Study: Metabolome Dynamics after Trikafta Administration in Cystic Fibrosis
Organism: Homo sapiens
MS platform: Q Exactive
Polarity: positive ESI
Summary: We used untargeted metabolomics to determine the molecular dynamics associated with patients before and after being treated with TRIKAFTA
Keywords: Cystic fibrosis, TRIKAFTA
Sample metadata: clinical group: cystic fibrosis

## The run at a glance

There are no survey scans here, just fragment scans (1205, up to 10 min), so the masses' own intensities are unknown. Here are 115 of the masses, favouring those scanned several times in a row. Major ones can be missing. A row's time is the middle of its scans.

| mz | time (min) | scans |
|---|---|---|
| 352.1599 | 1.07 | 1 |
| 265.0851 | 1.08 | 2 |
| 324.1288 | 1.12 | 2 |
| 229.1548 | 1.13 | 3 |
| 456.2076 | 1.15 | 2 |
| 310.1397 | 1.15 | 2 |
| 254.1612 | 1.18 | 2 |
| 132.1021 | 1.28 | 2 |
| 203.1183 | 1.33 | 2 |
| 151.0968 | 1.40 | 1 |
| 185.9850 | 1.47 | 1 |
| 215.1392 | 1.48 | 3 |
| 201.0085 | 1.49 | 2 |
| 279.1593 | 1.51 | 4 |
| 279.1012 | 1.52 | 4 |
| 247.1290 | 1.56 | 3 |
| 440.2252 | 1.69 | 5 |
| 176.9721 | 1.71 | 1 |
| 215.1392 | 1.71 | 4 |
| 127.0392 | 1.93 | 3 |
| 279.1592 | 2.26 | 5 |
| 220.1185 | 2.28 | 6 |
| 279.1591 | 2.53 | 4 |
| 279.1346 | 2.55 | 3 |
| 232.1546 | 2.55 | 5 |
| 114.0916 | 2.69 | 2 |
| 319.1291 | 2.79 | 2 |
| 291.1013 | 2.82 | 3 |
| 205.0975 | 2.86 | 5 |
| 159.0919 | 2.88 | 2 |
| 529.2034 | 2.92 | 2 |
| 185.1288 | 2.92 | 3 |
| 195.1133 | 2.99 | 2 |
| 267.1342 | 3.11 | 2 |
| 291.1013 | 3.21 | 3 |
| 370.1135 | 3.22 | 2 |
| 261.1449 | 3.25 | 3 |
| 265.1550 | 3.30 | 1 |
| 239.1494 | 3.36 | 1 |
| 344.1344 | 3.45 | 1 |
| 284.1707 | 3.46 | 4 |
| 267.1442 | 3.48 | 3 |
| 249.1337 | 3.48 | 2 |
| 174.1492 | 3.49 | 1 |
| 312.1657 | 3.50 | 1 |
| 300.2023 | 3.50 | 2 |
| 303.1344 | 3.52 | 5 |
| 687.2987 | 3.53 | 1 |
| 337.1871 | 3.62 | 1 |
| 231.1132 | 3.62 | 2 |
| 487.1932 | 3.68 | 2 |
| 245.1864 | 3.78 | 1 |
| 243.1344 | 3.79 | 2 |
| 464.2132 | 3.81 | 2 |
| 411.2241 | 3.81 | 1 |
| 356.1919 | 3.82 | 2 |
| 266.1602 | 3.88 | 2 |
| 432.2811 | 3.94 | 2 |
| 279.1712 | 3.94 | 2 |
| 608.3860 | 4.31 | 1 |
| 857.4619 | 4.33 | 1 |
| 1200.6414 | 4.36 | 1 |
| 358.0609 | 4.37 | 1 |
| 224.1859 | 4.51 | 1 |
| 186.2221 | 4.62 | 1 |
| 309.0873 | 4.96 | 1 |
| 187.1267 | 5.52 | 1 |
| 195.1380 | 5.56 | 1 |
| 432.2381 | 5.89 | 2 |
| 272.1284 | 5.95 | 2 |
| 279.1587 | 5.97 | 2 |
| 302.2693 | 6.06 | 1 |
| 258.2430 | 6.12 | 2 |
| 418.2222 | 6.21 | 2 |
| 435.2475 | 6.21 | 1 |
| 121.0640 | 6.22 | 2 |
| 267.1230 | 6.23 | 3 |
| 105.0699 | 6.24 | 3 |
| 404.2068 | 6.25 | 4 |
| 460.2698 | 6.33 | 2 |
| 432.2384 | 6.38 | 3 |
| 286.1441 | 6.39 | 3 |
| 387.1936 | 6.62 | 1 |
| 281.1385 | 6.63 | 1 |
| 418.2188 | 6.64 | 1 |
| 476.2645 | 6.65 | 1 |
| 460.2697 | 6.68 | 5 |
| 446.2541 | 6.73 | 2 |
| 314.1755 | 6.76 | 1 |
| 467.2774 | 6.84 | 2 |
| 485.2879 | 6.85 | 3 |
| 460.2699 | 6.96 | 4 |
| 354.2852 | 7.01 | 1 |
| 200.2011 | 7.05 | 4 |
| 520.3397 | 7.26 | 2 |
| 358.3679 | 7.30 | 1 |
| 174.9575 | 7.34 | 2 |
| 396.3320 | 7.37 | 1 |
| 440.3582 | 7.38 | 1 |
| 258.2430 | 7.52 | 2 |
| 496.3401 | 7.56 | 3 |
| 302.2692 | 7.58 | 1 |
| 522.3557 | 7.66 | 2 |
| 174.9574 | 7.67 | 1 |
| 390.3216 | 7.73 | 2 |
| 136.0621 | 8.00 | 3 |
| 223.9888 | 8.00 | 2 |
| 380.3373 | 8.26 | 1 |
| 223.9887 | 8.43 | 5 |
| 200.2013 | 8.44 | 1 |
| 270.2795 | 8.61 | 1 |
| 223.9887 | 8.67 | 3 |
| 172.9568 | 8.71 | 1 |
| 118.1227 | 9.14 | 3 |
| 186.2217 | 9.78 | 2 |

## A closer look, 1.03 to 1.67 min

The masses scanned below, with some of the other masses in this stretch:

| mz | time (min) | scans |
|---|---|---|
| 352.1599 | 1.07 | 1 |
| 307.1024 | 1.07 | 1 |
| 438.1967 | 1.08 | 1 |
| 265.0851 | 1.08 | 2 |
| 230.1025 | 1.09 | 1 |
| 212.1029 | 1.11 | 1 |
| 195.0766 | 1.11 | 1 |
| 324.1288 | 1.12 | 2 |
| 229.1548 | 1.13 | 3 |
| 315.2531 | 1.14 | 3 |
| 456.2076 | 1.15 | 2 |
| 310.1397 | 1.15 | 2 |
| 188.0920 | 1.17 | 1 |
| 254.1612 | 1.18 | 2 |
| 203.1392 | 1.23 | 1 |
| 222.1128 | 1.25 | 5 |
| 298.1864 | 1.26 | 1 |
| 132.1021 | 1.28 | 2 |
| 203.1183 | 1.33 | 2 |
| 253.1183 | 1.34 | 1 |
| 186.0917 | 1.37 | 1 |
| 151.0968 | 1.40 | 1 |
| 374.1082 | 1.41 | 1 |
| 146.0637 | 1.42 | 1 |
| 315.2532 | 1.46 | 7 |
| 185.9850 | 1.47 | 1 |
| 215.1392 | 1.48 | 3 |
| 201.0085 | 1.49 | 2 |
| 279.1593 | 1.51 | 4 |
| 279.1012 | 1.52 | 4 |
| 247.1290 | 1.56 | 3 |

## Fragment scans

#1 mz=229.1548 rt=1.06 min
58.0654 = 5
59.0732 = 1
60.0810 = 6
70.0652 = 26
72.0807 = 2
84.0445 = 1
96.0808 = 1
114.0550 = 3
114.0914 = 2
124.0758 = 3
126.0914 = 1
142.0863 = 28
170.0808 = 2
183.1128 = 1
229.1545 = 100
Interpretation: Tentatively Tmap, CC(C(=O)N1CCCC1C(=O)[O-])[N+](C)(C)C (C11H21N2O3, [M]+). Class: Carboxylic acids and derivatives.
Peak assignments:
- 58.0654 = C3H8N+
- 60.0810 = C3H10N+
- 70.0652 = C4H8N+
- 72.0807 = C4H10N+
- 84.0445 = C4H6NO+
- 114.0550 = C5H8NO2+
- 114.0914 = C6H12NO+
- 124.0758 = C7H10NO+
- 142.0863 = C7H12NO2+
- 170.0808 = C8H12NO3+
- 183.1128 = C9H15N2O2+
- 229.1545 = C11H21N2O3+ (precursor)
Candidates for C11H20N2O3 [M]+, with the chance of each:
- 0.70 Tmap, CC(C(=O)N1CCCC1C(=O)[O-])[N+](C)(C)C
- 0.30 other

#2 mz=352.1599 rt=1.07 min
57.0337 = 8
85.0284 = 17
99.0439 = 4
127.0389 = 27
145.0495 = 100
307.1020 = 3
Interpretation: Small ions: 145.0495 C6H9O4+, 127.0389 C6H7O3+, 85.0284 C4H5O2+, 57.0337 C3H5O+.

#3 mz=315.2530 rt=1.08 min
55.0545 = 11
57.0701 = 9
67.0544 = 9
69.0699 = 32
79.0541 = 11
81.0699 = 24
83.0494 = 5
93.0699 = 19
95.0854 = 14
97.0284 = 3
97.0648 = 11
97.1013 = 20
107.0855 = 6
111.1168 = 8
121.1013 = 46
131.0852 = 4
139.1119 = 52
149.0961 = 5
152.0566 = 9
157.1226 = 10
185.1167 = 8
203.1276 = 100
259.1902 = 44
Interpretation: C18H34O4, seen as [M+H]+. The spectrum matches Dibutyl sebacate, CCCCOC(=O)CCCCCCCCC(=O)OCCCC (MSI level 2). Belongs to Fatty Acyls.
Peak assignments:
- 55.0545 = C4H7+
- 57.0701 = C4H9+
- 67.0544 = C5H7+
- 69.0699 = C5H9+
- 79.0541 = C6H7+
- 81.0699 = C6H9+
- 83.0494 = C5H7O+
- 93.0699 = C7H9+
- 95.0854 = C7H11+
- 97.0648 = C6H9O+
- 97.1013 = C7H13+
- 107.0855 = C8H11+
- 111.1168 = C8H15+
- 121.1013 = C9H13+
- 131.0852 = C10H11+
- 139.1119 = C9H15O+
- 149.0961 = C10H13O+
- 157.1226 = C9H17O2+
- 185.1167 = C10H17O3+
- 203.1276 = C10H19O4+
- 259.1902 = C14H27O4+

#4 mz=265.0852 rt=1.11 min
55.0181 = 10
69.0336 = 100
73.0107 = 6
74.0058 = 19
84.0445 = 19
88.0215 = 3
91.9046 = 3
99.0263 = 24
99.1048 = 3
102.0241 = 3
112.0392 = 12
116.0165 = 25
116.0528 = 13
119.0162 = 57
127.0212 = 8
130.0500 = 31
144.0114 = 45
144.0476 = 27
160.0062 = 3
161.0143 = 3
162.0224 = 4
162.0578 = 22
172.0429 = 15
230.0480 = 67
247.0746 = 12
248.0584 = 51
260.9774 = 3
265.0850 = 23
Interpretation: Likely CC(CSCC(N)C(=O)NCC(=O)O)C(=O)O or a close isomer (C9H16N2O5S, [M+H]+). Class: Carboxylic acids and derivatives.
Peak assignments:
- 55.0181 = C3H3O+
- 69.0336 = C4H5O+
- 73.0107 = C3H5S+
- 74.0058 = C2H4NS+
- 84.0445 = C4H6NO+
- 99.0263 = C5H7S+
- 112.0392 = C5H6NO2+
- 116.0165 = C4H6NOS+
- 116.0528 = C5H10NS+
- 119.0162 = C4H7O2S+
- 127.0212 = C6H7OS+
- 130.0500 = C5H8NO3+
- 144.0114 = C5H6NO2S+
- 144.0476 = C6H10NOS+
- 162.0224 = C5H8NO3S+
- 162.0578 = C6H12NO2S+
- 172.0429 = C7H10NO2S+
- 230.0480 = C9H12NO4S+
- 247.0746 = C9H15N2O4S+
- 248.0584 = C9H14NO5S+
- 265.0850 = C9H17N2O5S+ (precursor)

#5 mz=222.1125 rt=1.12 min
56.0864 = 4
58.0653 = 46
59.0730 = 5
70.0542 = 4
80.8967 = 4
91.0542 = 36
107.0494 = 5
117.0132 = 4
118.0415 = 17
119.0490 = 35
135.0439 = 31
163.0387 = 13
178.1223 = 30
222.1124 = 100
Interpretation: Ion formula C12H16NO3+; adduct and structure open.
Peak assignments:
- 58.0653 = C3H8N+
- 91.0542 = C7H7+
- 107.0494 = C7H7O+
- 118.0415 = C8H6O+•
- 119.0490 = C8H7O+
- 135.0439 = C8H7O2+
- 163.0387 = C9H7O3+
- 178.1223 = C11H16NO+
- 222.1124 = C12H16NO3+ (precursor)

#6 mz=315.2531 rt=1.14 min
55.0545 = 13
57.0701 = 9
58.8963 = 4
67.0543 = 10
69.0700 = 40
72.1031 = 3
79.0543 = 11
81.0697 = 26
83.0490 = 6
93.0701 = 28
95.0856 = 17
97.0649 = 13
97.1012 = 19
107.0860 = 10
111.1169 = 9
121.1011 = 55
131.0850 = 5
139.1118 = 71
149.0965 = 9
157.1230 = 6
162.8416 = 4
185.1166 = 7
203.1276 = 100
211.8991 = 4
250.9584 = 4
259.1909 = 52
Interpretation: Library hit: Dibutyl sebacate; C18H34O4; [M+H]+; CCCCOC(=O)CCCCCCCCC(=O)OCCCC. Belongs to Fatty Acyls.
Peak assignments:
- 55.0545 = C4H7+
- 57.0701 = C4H9+
- 67.0543 = C5H7+
- 69.0700 = C5H9+
- 79.0543 = C6H7+
- 81.0697 = C6H9+
- 83.0490 = C5H7O+
- 93.0701 = C7H9+
- 95.0856 = C7H11+
- 97.0649 = C6H9O+
- 97.1012 = C7H13+
- 107.0860 = C8H11+
- 111.1169 = C8H15+
- 121.1011 = C9H13+
- 131.0850 = C10H11+
- 139.1118 = C9H15O+
- 149.0965 = C10H13O+
- 157.1230 = C9H17O2+
- 185.1166 = C10H17O3+
- 203.1276 = C10H19O4+
- 259.1909 = C14H27O4+

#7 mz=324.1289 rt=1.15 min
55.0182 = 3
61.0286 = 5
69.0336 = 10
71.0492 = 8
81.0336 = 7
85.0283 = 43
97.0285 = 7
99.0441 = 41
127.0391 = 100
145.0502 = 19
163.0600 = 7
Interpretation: Likely formula C12H18O9 ([M+NH4]+, ion C12H22NO9+).
Peak assignments:
- 61.0286 = C2H5O2+
- 69.0336 = C4H5O+
- 71.0492 = C4H7O+
- 81.0336 = C5H5O+
- 85.0283 = C4H5O2+
- 97.0285 = C5H5O2+
- 99.0441 = C5H7O2+
- 127.0391 = C6H7O3+
- 145.0502 = C6H9O4+
- 163.0600 = C6H11O5+

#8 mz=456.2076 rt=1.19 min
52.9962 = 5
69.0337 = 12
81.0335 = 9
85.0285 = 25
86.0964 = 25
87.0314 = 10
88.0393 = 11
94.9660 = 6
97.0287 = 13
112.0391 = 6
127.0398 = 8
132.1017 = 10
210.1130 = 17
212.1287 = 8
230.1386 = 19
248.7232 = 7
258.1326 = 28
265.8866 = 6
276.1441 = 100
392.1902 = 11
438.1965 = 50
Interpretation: Likely formula C18H33NO12 ([M+H]+, ion C18H34NO12+).
Peak assignments:
- 69.0337 = C4H5O+
- 81.0335 = C5H5O+
- 85.0285 = C4H5O2+
- 86.0964 = C5H12N+
- 88.0393 = C3H6NO2+
- 97.0287 = C5H5O2+
- 112.0391 = C5H6NO2+
- 127.0398 = C6H7O3+
- 132.1017 = C6H14NO2+
- 210.1130 = C11H16NO3+
- 212.1287 = C11H18NO3+
- 230.1386 = C11H20NO4+
- 276.1441 = C12H22NO6+
- 438.1965 = C18H32NO11+
Candidates for C18H33NO12 [M+H]+, with the chance of each:
- 0.22 CC(C)CC(NCC1(O)OCC(O)C(OC2OC(CO)C(O)C(O)C2O)C1O)C(=O)O
- 0.13 CC(C)CC(NCC1(O)OC(CO)C(OC2OC(CO)C(O)C(O)C2O)C1O)C(=O)O
- 0.65 other

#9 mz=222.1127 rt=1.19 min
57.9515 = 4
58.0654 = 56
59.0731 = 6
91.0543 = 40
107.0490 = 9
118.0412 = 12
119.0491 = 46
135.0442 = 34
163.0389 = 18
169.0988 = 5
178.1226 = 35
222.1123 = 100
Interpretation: Ion formula C12H16NO3+; adduct and structure open.
Peak assignments:
- 58.0654 = C3H8N+
- 91.0543 = C7H7+
- 107.0490 = C7H7O+
- 118.0412 = C8H6O+•
- 119.0491 = C8H7O+
- 135.0442 = C8H7O2+
- 163.0389 = C9H7O3+
- 178.1226 = C11H16NO+
- 222.1123 = C12H16NO3+ (precursor)

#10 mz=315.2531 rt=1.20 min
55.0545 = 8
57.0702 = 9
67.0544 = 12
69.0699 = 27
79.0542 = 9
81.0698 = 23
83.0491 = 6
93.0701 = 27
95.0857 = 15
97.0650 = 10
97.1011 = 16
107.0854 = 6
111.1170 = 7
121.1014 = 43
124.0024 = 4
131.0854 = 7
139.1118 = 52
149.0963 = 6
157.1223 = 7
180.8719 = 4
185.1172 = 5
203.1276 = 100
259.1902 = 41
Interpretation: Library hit: Dibutyl sebacate; C18H34O4; [M+H]+; CCCCOC(=O)CCCCCCCCC(=O)OCCCC. Class: Fatty Acyls.
Peak assignments:
- 55.0545 = C4H7+
- 57.0702 = C4H9+
- 67.0544 = C5H7+
- 69.0699 = C5H9+
- 79.0542 = C6H7+
- 81.0698 = C6H9+
- 83.0491 = C5H7O+
- 93.0701 = C7H9+
- 95.0857 = C7H11+
- 97.0650 = C6H9O+
- 97.1011 = C7H13+
- 107.0854 = C8H11+
- 111.1170 = C8H15+
- 121.1014 = C9H13+
- 131.0854 = C10H11+
- 139.1118 = C9H15O+
- 149.0963 = C10H13O+
- 157.1223 = C9H17O2+
- 185.1172 = C10H17O3+
- 203.1276 = C10H19O4+
- 259.1902 = C14H27O4+

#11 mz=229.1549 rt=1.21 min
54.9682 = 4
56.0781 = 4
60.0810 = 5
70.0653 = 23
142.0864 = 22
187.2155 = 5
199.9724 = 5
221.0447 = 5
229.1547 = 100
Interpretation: Ion formula C11H21N2O3+; adduct and structure open. Class: Carboxylic acids and derivatives.
Peak assignments:
- 60.0810 = C3H10N+
- 70.0653 = C4H8N+
- 142.0864 = C7H12NO2+
- 229.1547 = C11H21N2O3+ (precursor)
Candidates, with the chance of each:
- 0.10 Tmap, CC(C(=O)N1CCCC1C(=O)[O-])[N+](C)(C)C as [M]+
- 0.03 C[N+](C)(C)CCC(=O)N1CCCC1C(=O)O as [M]+ (in silico)
- 0.87 other

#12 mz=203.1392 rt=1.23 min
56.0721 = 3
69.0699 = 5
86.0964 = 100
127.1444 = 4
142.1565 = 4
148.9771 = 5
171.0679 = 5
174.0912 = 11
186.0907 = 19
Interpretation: Likely formula C9H18N2O3 ([M+H]+, ion C9H19N2O3+). Class: Carboxylic acids and derivatives.
Peak assignments:
- 69.0699 = C5H9+
- 86.0964 = C5H12N+
Candidates for C9H18N2O3 [M+H]+, with the chance of each:
- 0.43 Leu-ala, CC(C)CC(N)C(=O)NC(C)C(=O)O
- 0.09 Ala-Ile, CCC(C)C(NC(=O)C(C)N)C(=O)O
- 0.06 H-ile-ala-oh, CCC(C)C(N)C(=O)NC(C)C(=O)O
- 0.04 Ala-Leu, CC(C)CC(NC(=O)C(C)N)C(=O)O
- 0.04 2-[[(2S)-2-aminohexanoyl]amino]propanoic acid, CCCCC(N)C(=O)NC(C)C(=O)O
- 0.34 other

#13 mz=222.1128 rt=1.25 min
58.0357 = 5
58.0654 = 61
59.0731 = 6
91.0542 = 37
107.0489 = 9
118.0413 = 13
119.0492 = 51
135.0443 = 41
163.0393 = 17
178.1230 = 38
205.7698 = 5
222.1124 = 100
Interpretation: Ion formula C12H16NO3+; adduct and structure open.
Peak assignments:
- 58.0654 = C3H8N+
- 91.0542 = C7H7+
- 107.0489 = C7H7O+
- 118.0413 = C8H6O+•
- 119.0492 = C8H7O+
- 135.0443 = C8H7O2+
- 163.0393 = C9H7O3+
- 178.1230 = C11H16NO+
- 222.1124 = C12H16NO3+ (precursor)

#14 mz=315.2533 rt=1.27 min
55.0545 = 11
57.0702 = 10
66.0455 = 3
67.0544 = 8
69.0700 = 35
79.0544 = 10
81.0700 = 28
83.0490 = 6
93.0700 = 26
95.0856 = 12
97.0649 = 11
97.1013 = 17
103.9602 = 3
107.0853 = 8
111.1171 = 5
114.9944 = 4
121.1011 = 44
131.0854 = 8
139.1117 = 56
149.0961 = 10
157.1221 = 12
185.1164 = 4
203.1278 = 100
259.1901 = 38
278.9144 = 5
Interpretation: C18H34O4, seen as [M+H]+. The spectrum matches Dibutyl sebacate, CCCCOC(=O)CCCCCCCCC(=O)OCCCC (MSI level 2). (Fatty Acyls).
Peak assignments:
- 55.0545 = C4H7+
- 57.0702 = C4H9+
- 67.0544 = C5H7+
- 69.0700 = C5H9+
- 79.0544 = C6H7+
- 81.0700 = C6H9+
- 83.0490 = C5H7O+
- 93.0700 = C7H9+
- 95.0856 = C7H11+
- 97.0649 = C6H9O+
- 97.1013 = C7H13+
- 107.0853 = C8H11+
- 111.1171 = C8H15+
- 121.1011 = C9H13+
- 131.0854 = C10H11+
- 139.1117 = C9H15O+
- 149.0961 = C10H13O+
- 157.1221 = C9H17O2+
- 185.1164 = C10H17O3+
- 203.1278 = C10H19O4+
- 259.1901 = C14H27O4+

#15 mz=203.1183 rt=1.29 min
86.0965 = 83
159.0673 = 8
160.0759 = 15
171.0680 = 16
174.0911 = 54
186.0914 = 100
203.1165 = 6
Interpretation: Likely formula C12H14N2O ([M+H]+, ion C12H15N2O+).
Peak assignments:
- 160.0759 = C10H10NO+
- 171.0680 = C11H9NO+•
- 174.0911 = C11H12NO+
- 186.0914 = C12H12NO+
- 203.1165 = C12H15N2O+ (precursor)
Candidates for C12H14N2O [M+H]+, with the chance of each:
- 0.21 Tetrahydroharmol, CC1NCCc2c1[nH]c1cc(O)ccc21
- 0.07 Pinoline, COc1ccc2[nH]c3c(c2c1)CCNC3
- 0.04 1-methyl-2,3,4,9-tetrahydro-1H-pyrido[3,4-b]indol-6-ol, CC1NCCc2c1[nH]c1ccc(O)cc21
- 0.68 other

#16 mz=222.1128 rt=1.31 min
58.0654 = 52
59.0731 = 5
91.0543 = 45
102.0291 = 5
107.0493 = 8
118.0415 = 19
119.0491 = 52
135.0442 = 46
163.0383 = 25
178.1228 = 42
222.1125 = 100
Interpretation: Ion formula C12H16NO3+; adduct and structure open.
Peak assignments:
- 58.0654 = C3H8N+
- 91.0543 = C7H7+
- 107.0493 = C7H7O+
- 118.0415 = C8H6O+•
- 119.0491 = C8H7O+
- 135.0442 = C8H7O2+
- 163.0383 = C9H7O3+
- 178.1228 = C11H16NO+
- 222.1125 = C12H16NO3+ (precursor)

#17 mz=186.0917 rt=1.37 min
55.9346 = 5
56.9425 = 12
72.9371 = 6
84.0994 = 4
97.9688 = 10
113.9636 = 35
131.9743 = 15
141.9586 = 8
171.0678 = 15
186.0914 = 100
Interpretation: Comes out with scan 15, and together they fit one molecule, C12H14N2O, as [M+H]+ there and [M+H-NH3]+ here. The ion is then C12H12NO+.

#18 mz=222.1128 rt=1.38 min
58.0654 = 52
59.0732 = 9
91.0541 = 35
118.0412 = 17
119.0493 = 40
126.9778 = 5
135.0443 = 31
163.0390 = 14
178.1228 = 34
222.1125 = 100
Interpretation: Ion formula C12H16NO3+; adduct and structure open.
Peak assignments:
- 58.0654 = C3H8N+
- 91.0541 = C7H7+
- 118.0412 = C8H6O+•
- 119.0493 = C8H7O+
- 135.0443 = C8H7O2+
- 163.0390 = C9H7O3+
- 178.1228 = C11H16NO+
- 222.1125 = C12H16NO3+ (precursor)

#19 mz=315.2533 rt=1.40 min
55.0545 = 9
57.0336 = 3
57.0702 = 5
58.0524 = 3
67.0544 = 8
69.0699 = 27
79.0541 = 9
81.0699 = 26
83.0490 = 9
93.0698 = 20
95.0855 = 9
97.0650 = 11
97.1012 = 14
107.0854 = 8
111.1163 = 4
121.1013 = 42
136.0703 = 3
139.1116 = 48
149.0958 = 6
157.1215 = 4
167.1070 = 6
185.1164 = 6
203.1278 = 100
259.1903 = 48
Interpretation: [M+H]+ of Dibutyl sebacate (C18H34O4); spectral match. O=C(CCCCCCCCC(=O)OCCCC)OCCCC Regioisomers cannot be ruled out by MS2. Compound class: Lipids and lipid-like molecules / Fatty Acyls.
Peak assignments:
- 55.0545 = C4H7+
- 57.0336 = C3H5O+
- 57.0702 = C4H9+
- 67.0544 = C5H7+
- 69.0699 = C5H9+
- 79.0541 = C6H7+
- 81.0699 = C6H9+
- 83.0490 = C5H7O+
- 93.0698 = C7H9+
- 95.0855 = C7H11+
- 97.0650 = C6H9O+
- 97.1012 = C7H13+
- 107.0854 = C8H11+
- 111.1163 = C8H15+
- 121.1013 = C9H13+
- 139.1116 = C9H15O+
- 149.0958 = C10H13O+
- 157.1215 = C9H17O2+
- 167.1070 = C10H15O2+
- 185.1164 = C10H17O3+
- 203.1278 = C10H19O4+
- 259.1903 = C14H27O4+

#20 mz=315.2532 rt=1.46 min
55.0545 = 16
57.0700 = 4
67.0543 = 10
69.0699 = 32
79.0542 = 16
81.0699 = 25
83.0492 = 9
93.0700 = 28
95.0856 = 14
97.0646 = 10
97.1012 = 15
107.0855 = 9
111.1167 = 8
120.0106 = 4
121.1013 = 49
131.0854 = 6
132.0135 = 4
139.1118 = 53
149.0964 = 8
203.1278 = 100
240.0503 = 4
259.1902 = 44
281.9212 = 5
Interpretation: Dibutyl sebacate, C18H34O4, [M+H]+, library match (level 2). SMILES CCCCOC(=O)CCCCCCCCC(=O)OCCCC. Belongs to Lipids and lipid-like molecules > Fatty Acyls.
Peak assignments:
- 55.0545 = C4H7+
- 57.0700 = C4H9+
- 67.0543 = C5H7+
- 69.0699 = C5H9+
- 79.0542 = C6H7+
- 81.0699 = C6H9+
- 83.0492 = C5H7O+
- 93.0700 = C7H9+
- 95.0856 = C7H11+
- 97.0646 = C6H9O+
- 97.1012 = C7H13+
- 107.0855 = C8H11+
- 111.1167 = C8H15+
- 121.1013 = C9H13+
- 131.0854 = C10H11+
- 139.1118 = C9H15O+
- 149.0964 = C10H13O+
- 203.1278 = C10H19O4+
- 259.1902 = C14H27O4+

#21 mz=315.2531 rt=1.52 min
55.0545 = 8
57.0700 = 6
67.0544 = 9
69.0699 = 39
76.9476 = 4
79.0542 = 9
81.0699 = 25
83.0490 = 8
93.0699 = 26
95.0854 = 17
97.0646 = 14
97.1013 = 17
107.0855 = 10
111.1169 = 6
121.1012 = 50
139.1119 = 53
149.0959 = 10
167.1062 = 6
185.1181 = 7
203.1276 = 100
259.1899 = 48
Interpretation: Level 2: Dibutyl sebacate | C18H34O4 | [M+H]+ | CCCCOC(=O)CCCCCCCCC(=O)OCCCC. Class: Lipids and lipid-like molecules > Fatty Acyls.
Peak assignments:
- 55.0545 = C4H7+
- 57.0700 = C4H9+
- 67.0544 = C5H7+
- 69.0699 = C5H9+
- 79.0542 = C6H7+
- 81.0699 = C6H9+
- 83.0490 = C5H7O+
- 93.0699 = C7H9+
- 95.0854 = C7H11+
- 97.0646 = C6H9O+
- 97.1013 = C7H13+
- 107.0855 = C8H11+
- 111.1169 = C8H15+
- 121.1012 = C9H13+
- 139.1119 = C9H15O+
- 149.0959 = C10H13O+
- 167.1062 = C10H15O2+
- 185.1181 = C10H17O3+
- 203.1276 = C10H19O4+
- 259.1899 = C14H27O4+

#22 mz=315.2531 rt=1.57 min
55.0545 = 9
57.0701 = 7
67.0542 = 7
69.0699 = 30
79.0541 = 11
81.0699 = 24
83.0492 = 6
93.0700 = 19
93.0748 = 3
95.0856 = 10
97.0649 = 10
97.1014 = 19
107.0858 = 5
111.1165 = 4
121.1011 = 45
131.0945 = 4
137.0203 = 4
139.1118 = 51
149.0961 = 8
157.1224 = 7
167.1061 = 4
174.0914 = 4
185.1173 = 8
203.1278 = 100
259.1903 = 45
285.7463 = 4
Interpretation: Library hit: Dibutyl sebacate; C18H34O4; [M+H]+; CCCCOC(=O)CCCCCCCCC(=O)OCCCC. (Lipids and lipid-like molecules / Fatty Acyls).
Peak assignments:
- 55.0545 = C4H7+
- 57.0701 = C4H9+
- 67.0542 = C5H7+
- 69.0699 = C5H9+
- 79.0541 = C6H7+
- 81.0699 = C6H9+
- 83.0492 = C5H7O+
- 93.0700 = C7H9+
- 95.0856 = C7H11+
- 97.0649 = C6H9O+
- 97.1014 = C7H13+
- 107.0858 = C8H11+
- 111.1165 = C8H15+
- 121.1011 = C9H13+
- 139.1118 = C9H15O+
- 149.0961 = C10H13O+
- 157.1224 = C9H17O2+
- 167.1061 = C10H15O2+
- 185.1173 = C10H17O3+
- 203.1278 = C10H19O4+
- 259.1903 = C14H27O4+

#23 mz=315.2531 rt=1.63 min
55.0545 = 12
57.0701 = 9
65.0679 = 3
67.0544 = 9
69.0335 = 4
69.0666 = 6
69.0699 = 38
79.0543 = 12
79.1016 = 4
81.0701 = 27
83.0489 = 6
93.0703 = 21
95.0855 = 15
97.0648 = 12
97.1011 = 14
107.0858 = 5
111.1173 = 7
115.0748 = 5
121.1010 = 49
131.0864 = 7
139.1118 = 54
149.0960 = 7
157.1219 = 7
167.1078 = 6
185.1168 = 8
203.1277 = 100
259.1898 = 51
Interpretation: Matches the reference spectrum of Dibutyl sebacate. Formula C18H34O4, ion [M+H]+, structure CCCCOC(=O)CCCCCCCCC(=O)OCCCC. Stereochemistry is not determined. Compound class: Lipids and lipid-like molecules > Fatty Acyls.
Peak assignments:
- 55.0545 = C4H7+
- 57.0701 = C4H9+
- 67.0544 = C5H7+
- 69.0699 = C5H9+
- 79.0543 = C6H7+
- 81.0701 = C6H9+
- 83.0489 = C5H7O+
- 93.0703 = C7H9+
- 95.0855 = C7H11+
- 97.0648 = C6H9O+
- 97.1011 = C7H13+
- 107.0858 = C8H11+
- 111.1173 = C8H15+
- 121.1010 = C9H13+
- 131.0864 = C10H11+
- 139.1118 = C9H15O+
- 149.0960 = C10H13O+
- 157.1219 = C9H17O2+
- 185.1168 = C10H17O3+
- 203.1277 = C10H19O4+
- 259.1898 = C14H27O4+

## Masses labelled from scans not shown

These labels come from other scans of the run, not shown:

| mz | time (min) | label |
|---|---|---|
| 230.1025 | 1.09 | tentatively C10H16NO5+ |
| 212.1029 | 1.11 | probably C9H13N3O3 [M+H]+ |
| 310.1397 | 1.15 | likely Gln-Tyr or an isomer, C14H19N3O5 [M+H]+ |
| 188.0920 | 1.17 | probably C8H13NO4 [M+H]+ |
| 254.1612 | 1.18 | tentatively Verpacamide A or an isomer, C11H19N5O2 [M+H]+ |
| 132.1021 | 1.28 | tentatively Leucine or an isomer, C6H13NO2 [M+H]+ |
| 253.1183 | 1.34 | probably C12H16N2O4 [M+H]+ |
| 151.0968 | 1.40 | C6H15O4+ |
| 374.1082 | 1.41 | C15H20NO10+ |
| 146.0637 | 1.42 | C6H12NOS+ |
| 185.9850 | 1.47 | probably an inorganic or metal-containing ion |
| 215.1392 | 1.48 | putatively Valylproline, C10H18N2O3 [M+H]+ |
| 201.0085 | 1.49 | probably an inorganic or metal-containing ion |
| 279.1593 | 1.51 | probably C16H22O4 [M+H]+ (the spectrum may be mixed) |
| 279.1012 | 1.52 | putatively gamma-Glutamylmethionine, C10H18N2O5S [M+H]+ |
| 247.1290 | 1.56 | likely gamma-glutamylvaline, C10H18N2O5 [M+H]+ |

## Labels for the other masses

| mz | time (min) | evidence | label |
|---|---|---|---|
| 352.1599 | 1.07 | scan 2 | not assigned |
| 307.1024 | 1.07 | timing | probably [M+H]+ of the molecule that gives 324.1288 (C12H18O9) |
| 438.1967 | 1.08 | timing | probably [M+H-H2O]+ of the molecule that gives 456.2076 (C18H33NO12) |
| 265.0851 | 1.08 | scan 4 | likely CC(CSCC(N)C(=O)NCC(=O)O)C(=O)O or an isomer, C9H16N2O5S [M+H]+ |
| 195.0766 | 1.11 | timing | probably [M+H-NH3]+ of the molecule that gives 212.1029 (C9H13N3O3) |
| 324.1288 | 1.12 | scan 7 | probably C12H18O9 [M+NH4]+ |
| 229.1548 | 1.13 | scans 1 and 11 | tentatively Tmap, C11H21N2O3 [M]+ |
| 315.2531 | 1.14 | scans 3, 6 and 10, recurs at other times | putatively Dibutyl sebacate, C18H34O4 [M+H]+, usually a lab contaminant (perhaps background, or a peak's tail) |
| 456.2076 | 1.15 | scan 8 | probably C18H33NO12 [M+H]+ |
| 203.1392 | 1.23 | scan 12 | probably C9H18N2O3 [M+H]+ |
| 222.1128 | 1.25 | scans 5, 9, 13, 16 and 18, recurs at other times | C12H16NO3+ (perhaps background, or a peak's tail) |
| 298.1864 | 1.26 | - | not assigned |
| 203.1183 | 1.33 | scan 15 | probably C12H14N2O [M+H]+ |
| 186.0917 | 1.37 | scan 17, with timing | probably [M+H-NH3]+ of the molecule that gives 203.1183 (C12H14N2O) |
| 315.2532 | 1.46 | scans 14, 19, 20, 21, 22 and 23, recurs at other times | putatively Dibutyl sebacate, C18H34O4 [M+H]+, usually a lab contaminant (perhaps background, or a peak's tail) |

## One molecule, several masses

- At 1.11 min, 2 masses probably come from one molecule, C9H13N3O3: 212.1029 [M+H]+ and 195.0766 [M+H-NH3]+.
- At 1.12 min, 2 masses probably come from one molecule, C12H18O9: 324.1288 [M+NH4]+ and 307.1024 [M+H]+.
- At 1.15 min, 2 masses probably come from one molecule, C18H33NO12: 456.2076 [M+H]+ and 438.1967 [M+H-H2O]+.
- At 1.33 min, 2 masses probably come from one molecule, C12H14N2O: 203.1183 [M+H]+ and 186.0917 [M+H-NH3]+.